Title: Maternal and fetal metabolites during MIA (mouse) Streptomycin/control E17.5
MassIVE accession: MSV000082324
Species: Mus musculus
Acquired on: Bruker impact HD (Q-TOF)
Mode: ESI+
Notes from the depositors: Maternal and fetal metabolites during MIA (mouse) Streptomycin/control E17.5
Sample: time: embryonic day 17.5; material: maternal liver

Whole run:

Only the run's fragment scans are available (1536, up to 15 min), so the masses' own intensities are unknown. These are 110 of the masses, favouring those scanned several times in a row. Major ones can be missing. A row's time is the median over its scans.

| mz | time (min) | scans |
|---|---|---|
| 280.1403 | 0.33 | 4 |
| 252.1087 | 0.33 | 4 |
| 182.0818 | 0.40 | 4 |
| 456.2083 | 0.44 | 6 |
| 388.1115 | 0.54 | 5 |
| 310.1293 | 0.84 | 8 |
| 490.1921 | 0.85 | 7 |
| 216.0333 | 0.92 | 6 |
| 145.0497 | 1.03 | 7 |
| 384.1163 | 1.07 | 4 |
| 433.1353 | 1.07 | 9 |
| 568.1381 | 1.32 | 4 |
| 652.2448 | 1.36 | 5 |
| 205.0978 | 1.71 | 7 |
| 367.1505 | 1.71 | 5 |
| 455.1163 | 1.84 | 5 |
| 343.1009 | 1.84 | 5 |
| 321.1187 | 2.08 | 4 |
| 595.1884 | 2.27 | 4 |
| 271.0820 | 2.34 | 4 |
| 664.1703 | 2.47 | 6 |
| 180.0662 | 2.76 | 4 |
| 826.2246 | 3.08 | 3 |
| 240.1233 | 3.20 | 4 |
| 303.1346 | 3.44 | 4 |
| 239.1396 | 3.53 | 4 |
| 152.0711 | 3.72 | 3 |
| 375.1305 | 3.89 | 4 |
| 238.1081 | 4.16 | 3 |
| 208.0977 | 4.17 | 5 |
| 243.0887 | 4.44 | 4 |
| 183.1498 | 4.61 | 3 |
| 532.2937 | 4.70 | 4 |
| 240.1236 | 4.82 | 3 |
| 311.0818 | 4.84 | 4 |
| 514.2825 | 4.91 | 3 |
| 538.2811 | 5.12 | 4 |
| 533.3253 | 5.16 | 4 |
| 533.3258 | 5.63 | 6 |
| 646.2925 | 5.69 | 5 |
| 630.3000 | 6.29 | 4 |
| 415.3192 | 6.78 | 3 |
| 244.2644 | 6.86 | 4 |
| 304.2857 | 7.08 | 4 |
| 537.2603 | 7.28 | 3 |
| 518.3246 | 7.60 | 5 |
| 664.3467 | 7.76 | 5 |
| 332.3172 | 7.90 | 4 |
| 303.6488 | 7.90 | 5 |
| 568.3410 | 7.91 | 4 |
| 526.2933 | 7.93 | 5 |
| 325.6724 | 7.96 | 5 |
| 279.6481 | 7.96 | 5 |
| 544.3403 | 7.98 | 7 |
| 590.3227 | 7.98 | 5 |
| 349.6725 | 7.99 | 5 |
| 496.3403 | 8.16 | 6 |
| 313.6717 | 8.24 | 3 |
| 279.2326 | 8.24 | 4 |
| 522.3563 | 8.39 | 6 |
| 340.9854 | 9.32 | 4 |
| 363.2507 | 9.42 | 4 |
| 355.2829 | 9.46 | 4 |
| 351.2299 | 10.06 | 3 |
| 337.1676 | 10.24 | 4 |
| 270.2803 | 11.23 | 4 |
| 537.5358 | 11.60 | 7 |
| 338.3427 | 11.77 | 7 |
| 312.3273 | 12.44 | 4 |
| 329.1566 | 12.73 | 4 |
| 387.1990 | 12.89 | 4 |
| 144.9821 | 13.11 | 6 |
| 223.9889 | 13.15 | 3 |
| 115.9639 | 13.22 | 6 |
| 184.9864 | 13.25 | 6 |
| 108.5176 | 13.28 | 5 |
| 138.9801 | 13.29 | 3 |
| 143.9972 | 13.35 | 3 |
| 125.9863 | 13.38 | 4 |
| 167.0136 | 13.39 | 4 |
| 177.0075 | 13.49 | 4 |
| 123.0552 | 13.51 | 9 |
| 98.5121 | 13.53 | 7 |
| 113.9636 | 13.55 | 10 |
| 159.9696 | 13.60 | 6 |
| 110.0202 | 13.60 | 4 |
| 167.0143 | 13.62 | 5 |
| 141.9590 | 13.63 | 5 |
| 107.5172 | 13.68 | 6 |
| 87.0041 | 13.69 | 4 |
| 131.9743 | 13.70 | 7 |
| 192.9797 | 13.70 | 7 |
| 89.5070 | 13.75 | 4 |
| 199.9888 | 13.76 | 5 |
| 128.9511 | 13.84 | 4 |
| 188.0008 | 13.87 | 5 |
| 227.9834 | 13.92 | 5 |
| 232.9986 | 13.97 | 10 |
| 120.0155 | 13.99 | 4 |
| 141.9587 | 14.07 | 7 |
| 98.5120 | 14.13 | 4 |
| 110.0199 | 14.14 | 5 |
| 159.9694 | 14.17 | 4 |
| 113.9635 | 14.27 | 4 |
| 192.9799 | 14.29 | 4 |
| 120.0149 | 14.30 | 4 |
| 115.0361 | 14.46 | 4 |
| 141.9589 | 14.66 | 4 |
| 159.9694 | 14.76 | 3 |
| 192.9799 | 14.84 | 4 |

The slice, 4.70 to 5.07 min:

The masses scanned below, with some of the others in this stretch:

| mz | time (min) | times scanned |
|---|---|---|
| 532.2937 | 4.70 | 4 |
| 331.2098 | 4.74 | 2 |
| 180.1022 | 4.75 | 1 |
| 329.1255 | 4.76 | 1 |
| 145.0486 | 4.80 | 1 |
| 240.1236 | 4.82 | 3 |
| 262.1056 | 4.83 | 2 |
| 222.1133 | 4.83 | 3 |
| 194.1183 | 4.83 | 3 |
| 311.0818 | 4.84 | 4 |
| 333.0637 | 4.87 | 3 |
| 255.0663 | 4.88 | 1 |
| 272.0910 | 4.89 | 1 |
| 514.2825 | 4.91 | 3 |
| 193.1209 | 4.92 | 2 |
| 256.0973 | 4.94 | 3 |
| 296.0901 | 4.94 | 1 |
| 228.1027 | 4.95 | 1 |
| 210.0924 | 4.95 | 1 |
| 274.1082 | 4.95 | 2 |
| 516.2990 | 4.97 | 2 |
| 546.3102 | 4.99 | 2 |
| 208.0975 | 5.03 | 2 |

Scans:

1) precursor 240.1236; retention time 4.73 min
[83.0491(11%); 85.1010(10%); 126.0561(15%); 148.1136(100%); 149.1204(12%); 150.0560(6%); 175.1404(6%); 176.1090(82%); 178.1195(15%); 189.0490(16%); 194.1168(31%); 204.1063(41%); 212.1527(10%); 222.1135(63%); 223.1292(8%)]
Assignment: C12H18NO4+; most likely C12H17NO4 as [M+H]+. No structure assigned.
Annotated peaks:
  222.1135 = C12H16NO3+ loss of H2O
  194.1168 = C11H16NO2+ loss of CH2O2
  150.0560 = C8H8NO2+ loss of C4H10O2
  148.1136 = C10H14N+ loss of C2H4O4
  126.0561 = C6H8NO2+
  85.1010 = C6H13+
  83.0491 = C5H7O+

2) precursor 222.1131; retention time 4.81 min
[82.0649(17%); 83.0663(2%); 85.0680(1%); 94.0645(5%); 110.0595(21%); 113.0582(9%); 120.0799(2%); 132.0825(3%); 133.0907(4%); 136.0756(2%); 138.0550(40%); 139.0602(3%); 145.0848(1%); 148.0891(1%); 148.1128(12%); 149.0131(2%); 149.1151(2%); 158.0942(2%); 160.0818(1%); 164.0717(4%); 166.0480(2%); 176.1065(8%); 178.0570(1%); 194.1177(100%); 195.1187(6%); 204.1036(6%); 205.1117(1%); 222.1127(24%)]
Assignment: Comes out with scan 1, and together they fit one molecule, C12H17NO4, as [M+H]+ there and [M+H-H2O]+ here. That would make the ion C12H16NO3+.
Annotated peaks:
  222.1127 = C12H16NO3+ (precursor)
  204.1036 = C12H14NO2+ loss of H2O
  194.1177 = C11H16NO2+ loss of CO
  176.1065 = C11H14NO+ loss of CH2O2
  148.1128 = C10H14N+ loss of C2H2O3
  138.0550 = C7H8NO2+ loss of C5H8O
  110.0595 = C6H8NO+
  94.0645 = C6H8N+
  82.0649 = C5H8N+

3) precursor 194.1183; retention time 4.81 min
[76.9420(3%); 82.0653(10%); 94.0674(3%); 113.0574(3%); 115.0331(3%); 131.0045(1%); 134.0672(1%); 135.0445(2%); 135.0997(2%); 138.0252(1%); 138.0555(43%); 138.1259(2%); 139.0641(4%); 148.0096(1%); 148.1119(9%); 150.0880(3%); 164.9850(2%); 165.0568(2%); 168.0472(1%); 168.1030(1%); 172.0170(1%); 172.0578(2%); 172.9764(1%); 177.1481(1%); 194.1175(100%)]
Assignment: C11H16NO2+; most likely C11H15NO2 as [M+H]+. No structure assigned. This scan alone may not settle the call.
Annotated peaks:
  194.1175 = C11H16NO2+ (precursor)
  148.1119 = C10H14N+ loss of CH2O2
  138.0555 = C7H8NO2+ loss of C4H8
  135.0445 = C8H7O2+ loss of C3H9N
  82.0653 = C5H8N+
Ranked candidates for C11H15NO2 [M+H]+:
  Butyl 4-aminobenzoate, CCCCOC(=O)c1ccc(N)cc1, p=0.17
  Isobutamben, CC(C)COC(=O)c1ccc(N)cc1, p=0.03
  not listed, p=0.80

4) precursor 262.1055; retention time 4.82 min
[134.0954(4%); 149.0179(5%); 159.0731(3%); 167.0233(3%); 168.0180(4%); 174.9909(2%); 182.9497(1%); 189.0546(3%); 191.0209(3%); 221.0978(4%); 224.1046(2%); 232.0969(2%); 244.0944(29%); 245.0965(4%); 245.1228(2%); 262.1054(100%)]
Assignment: Comes out with scan 1, and together they fit one molecule, C12H17NO4, as [M+H]+ there and [M+Na]+ here. The ion is then C12H17NNaO4+.
Annotated peaks:
  262.1054 = C12H17NNaO4+ (precursor)
  244.0944 = C12H15NNaO3+ loss of H2O
  232.0969 = C11H15NNaO3+ loss of CH2O
  189.0546 = C11H9O3+
  134.0954 = C7H13NNa+

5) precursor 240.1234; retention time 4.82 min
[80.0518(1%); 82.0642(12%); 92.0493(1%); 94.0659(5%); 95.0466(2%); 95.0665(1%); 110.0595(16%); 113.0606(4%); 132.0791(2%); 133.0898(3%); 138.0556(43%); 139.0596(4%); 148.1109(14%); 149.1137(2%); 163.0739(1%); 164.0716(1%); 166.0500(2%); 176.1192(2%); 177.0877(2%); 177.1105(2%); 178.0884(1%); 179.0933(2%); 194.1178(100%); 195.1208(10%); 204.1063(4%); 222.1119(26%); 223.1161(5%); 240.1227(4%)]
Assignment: C12H18NO4+; most likely C12H17NO4 as [M+H]+. No structure assigned.
Annotated peaks:
  240.1227 = C12H18NO4+ (precursor)
  222.1119 = C12H16NO3+ loss of H2O
  194.1178 = C11H16NO2+ loss of CH2O2
  138.0556 = C7H8NO2+
  113.0606 = C6H9O2+
  110.0595 = C6H8NO+
  94.0659 = C6H8N+
  82.0642 = C5H8N+

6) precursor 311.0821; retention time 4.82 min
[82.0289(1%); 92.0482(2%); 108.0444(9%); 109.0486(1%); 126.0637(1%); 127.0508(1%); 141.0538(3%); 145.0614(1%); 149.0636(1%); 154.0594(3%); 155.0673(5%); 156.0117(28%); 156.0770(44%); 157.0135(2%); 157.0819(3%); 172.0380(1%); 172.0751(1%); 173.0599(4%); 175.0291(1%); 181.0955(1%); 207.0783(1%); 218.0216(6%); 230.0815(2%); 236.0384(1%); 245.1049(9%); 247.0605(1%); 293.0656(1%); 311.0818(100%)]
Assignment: Sulfadimethoxine, COc1cc(NS(=O)(=O)c2ccc(N)cc2)nc(OC)n1 or a close isomer (C12H14N4O4S, [M+H]+).
Annotated peaks:
  311.0818 = C12H15N4O4S+ (precursor)
  245.1049 = C12H13N4O2+ loss of H2O2S
  156.0770 = C6H10N3O2+
  156.0117 = C6H6NO2S+
  108.0444 = C6H6NO+
Ranked candidates for C12H14N4O4S [M+H]+:
  Sulfadimethoxine, COc1cc(NS(=O)(=O)c2ccc(N)cc2)nc(OC)n1, p=0.39
  sulphamoprine, COc1cc(OC)nc(NS(=O)(=O)c2ccc(N)cc2)n1, p=0.09
  Sulfadoxine, COc1ncnc(NS(=O)(=O)c2ccc(N)cc2)c1OC, p=0.05
  not listed, p=0.47

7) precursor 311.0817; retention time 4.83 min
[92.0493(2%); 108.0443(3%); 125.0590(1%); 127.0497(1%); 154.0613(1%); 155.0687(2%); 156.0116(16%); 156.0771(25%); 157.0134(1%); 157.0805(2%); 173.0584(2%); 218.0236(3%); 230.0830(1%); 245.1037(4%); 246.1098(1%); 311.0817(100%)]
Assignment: Putatively Sulfadimethoxine (C12H14N4O4S, [M+H]+): COc1cc(NS(=O)(=O)c2ccc(N)cc2)nc(OC)n1 Alternative with the same formula: Sulfadoxine (COc1ncnc(NS(=O)(=O)c2ccc(N)cc2)c1OC).
Annotated peaks:
  311.0817 = C12H15N4O4S+ (precursor)
  245.1037 = C12H13N4O2+ loss of H2O2S
  218.0236 = C6H8N3O4S+ loss of C6H7N
  156.0771 = C6H10N3O2+
  156.0116 = C6H6NO2S+
  154.0613 = C6H8N3O2+
  127.0497 = C5H7N2O2+
  108.0443 = C6H6NO+
  92.0493 = C6H6N+

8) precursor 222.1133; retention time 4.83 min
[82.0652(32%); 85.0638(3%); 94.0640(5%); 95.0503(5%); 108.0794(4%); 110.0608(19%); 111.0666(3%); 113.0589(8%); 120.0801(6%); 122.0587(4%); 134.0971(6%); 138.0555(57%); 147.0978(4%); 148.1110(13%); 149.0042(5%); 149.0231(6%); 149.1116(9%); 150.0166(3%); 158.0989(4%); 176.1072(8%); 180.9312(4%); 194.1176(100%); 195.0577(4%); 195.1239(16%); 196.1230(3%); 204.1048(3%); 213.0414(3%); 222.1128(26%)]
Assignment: Elutes with scan 1, and the two masses fit one molecule, C12H17NO4, as [M+H]+ there and [M+H-H2O]+ here. The ion is then C12H16NO3+.
Annotated peaks:
  222.1128 = C12H16NO3+ (precursor)
  194.1176 = C11H16NO2+ loss of CO
  176.1072 = C11H14NO+ loss of CH2O2
  149.0231 = C8H5O3+ loss of C4H11N
  138.0555 = C7H8NO2+ loss of C5H8O
  134.0971 = C9H12N+ loss of C3H4O3
  120.0801 = C8H10N+
  113.0589 = C6H9O2+
  110.0608 = C6H8NO+
  95.0503 = C6H7O+
  94.0640 = C6H8N+
  82.0652 = C5H8N+

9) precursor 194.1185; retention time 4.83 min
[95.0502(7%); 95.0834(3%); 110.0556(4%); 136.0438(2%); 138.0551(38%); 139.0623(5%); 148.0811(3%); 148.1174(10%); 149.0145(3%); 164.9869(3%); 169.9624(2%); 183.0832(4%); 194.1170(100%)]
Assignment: Ion formula C11H16NO2+; adduct and structure open. Possibly formed in the source.
Annotated peaks:
  194.1170 = C11H16NO2+ (precursor)
  138.0551 = C7H8NO2+ loss of C4H8
  95.0502 = C6H7O+ loss of C5H9NO

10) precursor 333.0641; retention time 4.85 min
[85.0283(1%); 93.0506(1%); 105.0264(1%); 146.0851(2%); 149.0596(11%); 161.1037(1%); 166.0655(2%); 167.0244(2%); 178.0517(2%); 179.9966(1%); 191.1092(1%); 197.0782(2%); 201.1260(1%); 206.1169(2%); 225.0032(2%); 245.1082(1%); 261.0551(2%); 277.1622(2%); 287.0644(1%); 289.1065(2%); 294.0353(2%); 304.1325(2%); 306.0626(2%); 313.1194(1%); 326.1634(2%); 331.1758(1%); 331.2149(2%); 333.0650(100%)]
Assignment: Comes out with scan 6, and the two masses fit one molecule, C12H14N4O4S, as [M+H]+ there and [M+Na]+ here. So this ion is probably C12H14N4NaO4S+.

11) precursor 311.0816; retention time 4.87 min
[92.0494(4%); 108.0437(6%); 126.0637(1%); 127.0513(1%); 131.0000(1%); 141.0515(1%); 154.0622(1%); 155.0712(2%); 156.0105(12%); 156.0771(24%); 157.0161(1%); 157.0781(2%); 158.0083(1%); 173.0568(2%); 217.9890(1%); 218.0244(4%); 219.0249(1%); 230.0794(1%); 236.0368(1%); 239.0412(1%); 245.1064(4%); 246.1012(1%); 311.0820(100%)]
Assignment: Sulfadimethoxine, COc1cc(NS(=O)(=O)c2ccc(N)cc2)nc(OC)n1 or a close isomer (C12H14N4O4S, [M+H]+).
Annotated peaks:
  311.0820 = C12H15N4O4S+ (precursor)
  218.0244 = C6H8N3O4S+ loss of C6H7N
  173.0568 = C6H9N2O4+
  156.0771 = C6H10N3O2+
  155.0712 = C8H11O3+
  154.0622 = C6H8N3O2+
  108.0437 = C6H6NO+
  92.0494 = C6H6N+
Ranked candidates for C12H14N4O4S [M+H]+:
  Sulfadimethoxine, COc1cc(NS(=O)(=O)c2ccc(N)cc2)nc(OC)n1, p=0.39
  sulphamoprine, COc1cc(OC)nc(NS(=O)(=O)c2ccc(N)cc2)n1, p=0.09
  Sulfadoxine, COc1ncnc(NS(=O)(=O)c2ccc(N)cc2)c1OC, p=0.05
  not listed, p=0.47

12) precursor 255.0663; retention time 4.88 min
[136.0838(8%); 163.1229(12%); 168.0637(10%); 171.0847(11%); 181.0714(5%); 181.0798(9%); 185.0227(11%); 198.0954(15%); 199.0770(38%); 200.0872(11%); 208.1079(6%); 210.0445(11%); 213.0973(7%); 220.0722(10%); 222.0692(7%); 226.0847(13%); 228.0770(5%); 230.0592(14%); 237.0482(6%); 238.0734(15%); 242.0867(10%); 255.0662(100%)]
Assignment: C15H11O4+; most likely C15H10O4 as [M+H]+. No structure assigned.

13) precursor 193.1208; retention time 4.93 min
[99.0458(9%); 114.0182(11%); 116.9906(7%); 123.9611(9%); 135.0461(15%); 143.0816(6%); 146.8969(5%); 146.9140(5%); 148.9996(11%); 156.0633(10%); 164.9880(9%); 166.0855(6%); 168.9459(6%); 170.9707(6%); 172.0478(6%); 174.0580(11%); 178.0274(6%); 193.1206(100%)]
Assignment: Best ion formula, uncertain: C10H18NaO2+. This scan alone may not settle the call.

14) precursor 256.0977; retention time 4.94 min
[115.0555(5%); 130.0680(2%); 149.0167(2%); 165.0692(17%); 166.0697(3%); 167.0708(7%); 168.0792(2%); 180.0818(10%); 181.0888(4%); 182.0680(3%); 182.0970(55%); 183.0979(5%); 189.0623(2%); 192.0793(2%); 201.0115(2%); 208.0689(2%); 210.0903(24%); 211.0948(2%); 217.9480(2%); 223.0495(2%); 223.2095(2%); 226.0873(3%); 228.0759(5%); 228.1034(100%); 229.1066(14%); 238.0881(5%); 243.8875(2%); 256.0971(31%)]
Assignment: C15H14NO3+; most likely C15H13NO3 as [M+H]+. No structure assigned.
Annotated peaks:
  256.0971 = C15H14NO3+ (precursor)
  238.0881 = C15H12NO2+ loss of H2O
  228.1034 = C14H14NO2+ loss of CO
  210.0903 = C14H12NO+ loss of CH2O2
  182.0970 = C13H12N+ loss of C2H2O3
  180.0818 = C13H10N+ loss of C2H4O3
  167.0708 = C9H11O3+ loss of C6H3N
  165.0692 = C13H9+ loss of C2H5NO3
  115.0555 = C9H7+
Ranked candidates for C15H13NO3 [M+H]+:
  O=Cc1ccc2n1C(Cc1ccccc1)C(=O)OC2, p=0.31
  not listed, p=0.69

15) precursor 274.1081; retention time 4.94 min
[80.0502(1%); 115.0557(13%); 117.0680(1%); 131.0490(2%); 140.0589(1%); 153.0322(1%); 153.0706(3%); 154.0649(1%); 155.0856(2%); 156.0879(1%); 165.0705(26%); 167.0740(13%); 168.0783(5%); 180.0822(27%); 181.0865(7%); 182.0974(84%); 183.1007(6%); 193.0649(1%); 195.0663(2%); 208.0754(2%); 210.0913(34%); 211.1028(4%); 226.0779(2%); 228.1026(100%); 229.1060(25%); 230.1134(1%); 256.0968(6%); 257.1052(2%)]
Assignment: C15H16NO4+; most likely C15H15NO4 as [M+H]+. No structure assigned.
Annotated peaks:
  256.0968 = C15H14NO3+ loss of H2O
  228.1026 = C14H14NO2+ loss of CH2O2
  210.0913 = C14H12NO+ loss of CH2O2 + H2O
  182.0974 = C13H12N+ loss of C2H4O4
  180.0822 = C13H10N+ loss of C2H6O4
  165.0705 = C13H9+
  115.0557 = C9H7+

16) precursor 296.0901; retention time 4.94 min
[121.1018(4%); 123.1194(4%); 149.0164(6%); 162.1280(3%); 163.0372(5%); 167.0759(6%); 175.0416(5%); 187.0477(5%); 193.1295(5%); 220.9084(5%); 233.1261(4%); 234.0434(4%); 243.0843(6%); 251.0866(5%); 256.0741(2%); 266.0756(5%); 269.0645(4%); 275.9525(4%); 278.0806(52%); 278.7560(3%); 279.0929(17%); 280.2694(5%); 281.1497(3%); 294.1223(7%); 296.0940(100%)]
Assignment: Comes out with scan 15, and together they fit one molecule, C15H15NO4, as [M+H]+ there and [M+Na]+ here. Going by this scan only: Losses from the precursor: H2O to 278.0806. Fragments with one fitting formula: 121.1018 C9H13+.

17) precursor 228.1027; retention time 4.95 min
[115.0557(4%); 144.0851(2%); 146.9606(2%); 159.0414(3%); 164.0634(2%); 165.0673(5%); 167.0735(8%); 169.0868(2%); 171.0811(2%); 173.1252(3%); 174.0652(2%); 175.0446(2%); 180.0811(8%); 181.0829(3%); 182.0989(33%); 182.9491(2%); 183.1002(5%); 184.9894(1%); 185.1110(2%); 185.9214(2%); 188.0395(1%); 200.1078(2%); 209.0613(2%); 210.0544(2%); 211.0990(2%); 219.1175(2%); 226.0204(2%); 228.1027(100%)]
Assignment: Ion formula C14H14NO2+; adduct and structure open. This scan alone may not settle the call.

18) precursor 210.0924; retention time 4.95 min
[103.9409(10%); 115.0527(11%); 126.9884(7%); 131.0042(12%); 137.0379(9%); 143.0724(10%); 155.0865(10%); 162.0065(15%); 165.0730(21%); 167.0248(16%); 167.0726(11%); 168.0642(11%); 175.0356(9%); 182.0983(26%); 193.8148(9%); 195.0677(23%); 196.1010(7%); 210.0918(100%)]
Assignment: Best ion formula, uncertain: C14H12NO+.

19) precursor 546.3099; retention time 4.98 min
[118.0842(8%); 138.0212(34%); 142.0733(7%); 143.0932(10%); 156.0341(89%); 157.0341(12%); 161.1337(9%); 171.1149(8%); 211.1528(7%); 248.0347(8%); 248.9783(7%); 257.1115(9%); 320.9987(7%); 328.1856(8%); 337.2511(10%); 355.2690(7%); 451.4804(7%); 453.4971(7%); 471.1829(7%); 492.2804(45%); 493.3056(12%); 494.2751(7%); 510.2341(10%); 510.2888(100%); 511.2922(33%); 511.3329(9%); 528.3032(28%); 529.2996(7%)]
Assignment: [M+H]+ of C27H47NO8S; best candidate, uncertain: CC(CCC(=O)NC(CO)CS(=O)(=O)O)C1CCC2C3C(O)CC4CC(O)CCC4(C)C3CC(O)C12C.
Annotated peaks:
  528.3032 = C27H46NO7S+ loss of H2O
  510.2888 = C27H44NO6S+ loss of 2 H2O
  492.2804 = C27H42NO5S+ loss of 3 H2O
  355.2690 = C21H39O2S+
  337.2511 = C24H33O+
  211.1528 = C13H23S+
  161.1337 = C12H17+
  156.0341 = C3H10NO4S+
  138.0212 = C3H8NO3S+
Ranked candidates for C27H47NO8S [M+H]+:
  CC(CCC(=O)NC(CO)CS(=O)(=O)O)C1CCC2C3C(O)CC4CC(O)CCC4(C)C3CC(O)C12C, p=0.68
  not listed, p=0.32

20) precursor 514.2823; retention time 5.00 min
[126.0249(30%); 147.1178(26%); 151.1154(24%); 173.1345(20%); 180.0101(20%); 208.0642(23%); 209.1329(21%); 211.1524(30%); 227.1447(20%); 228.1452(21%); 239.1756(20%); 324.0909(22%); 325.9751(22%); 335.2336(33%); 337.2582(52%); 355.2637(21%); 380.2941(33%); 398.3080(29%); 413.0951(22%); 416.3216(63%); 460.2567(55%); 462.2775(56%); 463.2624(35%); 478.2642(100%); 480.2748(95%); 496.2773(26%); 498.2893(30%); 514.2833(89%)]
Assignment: C26H44NO7S+; most likely C26H43NO7S as [M+H]+. No structure assigned.
Annotated peaks:
  514.2833 = C26H44NO7S+ (precursor)
  496.2773 = C26H42NO6S+ loss of H2O
  478.2642 = C26H40NO5S+ loss of 2 H2O
  398.3080 = C23H44NO2S+
  355.2637 = C24H35O2+
  227.1447 = C16H19O+
  211.1524 = C13H23S+
  209.1329 = C16H17+
  208.0642 = C7H14NO4S+
  147.1178 = C11H15+
Ranked candidates for C26H43NO7S [M+H]+:
  7-oxo-taurodeoxycholate, CC(CCC(=O)NCCS(=O)(=O)O)C1CCC2C3C(=O)CC4CC(O)CCC4(C)C3CC(O)C12C, p=0.21
  not listed, p=0.79

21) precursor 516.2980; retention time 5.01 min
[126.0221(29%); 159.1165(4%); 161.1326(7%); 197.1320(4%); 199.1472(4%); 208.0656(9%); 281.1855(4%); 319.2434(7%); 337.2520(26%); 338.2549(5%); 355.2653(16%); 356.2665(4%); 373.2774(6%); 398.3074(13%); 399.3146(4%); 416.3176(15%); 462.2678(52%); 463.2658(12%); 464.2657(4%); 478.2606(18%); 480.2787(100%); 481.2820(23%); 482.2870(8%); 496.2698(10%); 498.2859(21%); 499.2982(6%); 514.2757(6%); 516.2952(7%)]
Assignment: [M+H]+ of C26H45NO7S. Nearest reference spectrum taurohyocholic acid, CC(CCC(=O)NCCS(=O)(=O)O)C1CCC2C3C(O)C(O)C4CC(O)CCC4(C)C3CCC12C; the fit is partial, so an isomer is as likely.
Annotated peaks:
  516.2952 = C26H46NO7S+ (precursor)
  498.2859 = C26H44NO6S+ loss of H2O
  480.2787 = C26H42NO5S+ loss of 2 H2O
  464.2657 = C22H42NO7S+ loss of C4H4
  462.2678 = C26H40NO4S+ loss of 3 H2O
  337.2520 = C24H33O+
  319.2434 = C24H31+
  126.0221 = C2H8NO3S+

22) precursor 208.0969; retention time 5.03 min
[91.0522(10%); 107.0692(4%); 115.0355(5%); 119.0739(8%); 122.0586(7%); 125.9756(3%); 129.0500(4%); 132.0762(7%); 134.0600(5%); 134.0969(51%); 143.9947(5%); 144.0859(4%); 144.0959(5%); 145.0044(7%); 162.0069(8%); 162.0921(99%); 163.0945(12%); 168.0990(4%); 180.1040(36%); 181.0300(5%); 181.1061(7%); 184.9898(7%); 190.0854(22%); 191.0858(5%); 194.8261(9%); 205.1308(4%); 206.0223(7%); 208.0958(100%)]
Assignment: Ion formula C11H14NO3+; adduct and structure open. This scan alone may not settle the call.
Annotated peaks:
  208.0958 = C11H14NO3+ (precursor)
  190.0854 = C11H12NO2+ loss of H2O
  162.0921 = C10H12NO+ loss of CH2O2
  134.0969 = C9H12N+ loss of C2H2O3
  134.0600 = C8H8NO+ loss of C3H6O2

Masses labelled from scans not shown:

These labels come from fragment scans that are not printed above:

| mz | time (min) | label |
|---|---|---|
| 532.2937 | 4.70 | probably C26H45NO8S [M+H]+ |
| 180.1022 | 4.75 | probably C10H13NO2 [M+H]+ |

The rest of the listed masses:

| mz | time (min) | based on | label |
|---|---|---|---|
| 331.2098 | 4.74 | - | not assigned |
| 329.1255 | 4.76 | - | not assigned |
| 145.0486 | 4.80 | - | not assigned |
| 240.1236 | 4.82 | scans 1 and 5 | probably C12H17NO4 [M+H]+ |
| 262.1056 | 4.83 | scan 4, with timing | probably [M+Na]+ of the molecule that gives 240.1236 (C12H17NO4) |
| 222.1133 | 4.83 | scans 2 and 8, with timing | probably [M+H-H2O]+ of the molecule that gives 240.1236 (C12H17NO4) |
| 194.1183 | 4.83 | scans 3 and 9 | probably C11H15NO2 [M+H]+ |
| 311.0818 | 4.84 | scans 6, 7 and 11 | Sulfadimethoxine or an isomer, C12H14N4O4S [M+H]+, often an added standard |
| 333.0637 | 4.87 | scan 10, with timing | probably [M+Na]+ of the molecule that gives 311.0818 (Sulfadimethoxine or an isomer), often an added standard |
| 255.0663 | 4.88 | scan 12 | probably C15H10O4 [M+H]+ |
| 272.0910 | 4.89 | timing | probably [M+NH4]+ of the molecule that gives 255.0663 (C15H10O4) |
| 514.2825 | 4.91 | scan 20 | probably C26H43NO7S [M+H]+ |
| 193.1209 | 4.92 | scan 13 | tentatively C10H18NaO2+ |
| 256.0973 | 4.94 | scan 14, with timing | probably [M+H-H2O]+ of the molecule that gives 274.1082 (C15H15NO4) |
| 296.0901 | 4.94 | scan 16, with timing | probably [M+Na]+ of the molecule that gives 274.1082 (C15H15NO4) |
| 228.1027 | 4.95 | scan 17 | probably C14H14NO2+ |
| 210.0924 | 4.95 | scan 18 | tentatively C14H12NO+ |
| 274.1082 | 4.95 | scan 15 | probably C15H15NO4 [M+H]+ |
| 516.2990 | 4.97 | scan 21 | tentatively taurohyocholic acid or an isomer, C26H45NO7S [M+H]+ |
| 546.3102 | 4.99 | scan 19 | tentatively CC(CCC(=O)NC(CO)CS(=O)(=O)O)C1CCC2C3C(O)CC4CC(O)CCC4(C)C3CC(O)C12C, C27H47NO8S [M+H]+ |
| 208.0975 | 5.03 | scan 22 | probably C11H14NO3+ |

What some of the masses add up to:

- At 4.82 min, 3 masses probably come from one molecule, C12H17NO4: 240.1236 [M+H]+, 262.1056 [M+Na]+ and 222.1133 [M+H-H2O]+.
- At 4.84 min, 2 masses probably come from one molecule, Sulfadimethoxine or an isomer (C12H14N4O4S), often an added standard: 311.0818 [M+H]+ and 333.0637 [M+Na]+.
- At 4.88 min, 2 masses probably come from one molecule, C15H10O4: 255.0663 [M+H]+ and 272.0910 [M+NH4]+.
- At 4.95 min, 3 masses probably come from one molecule, C15H15NO4: 274.1082 [M+H]+, 296.0901 [M+Na]+ and 256.0973 [M+H-H2O]+.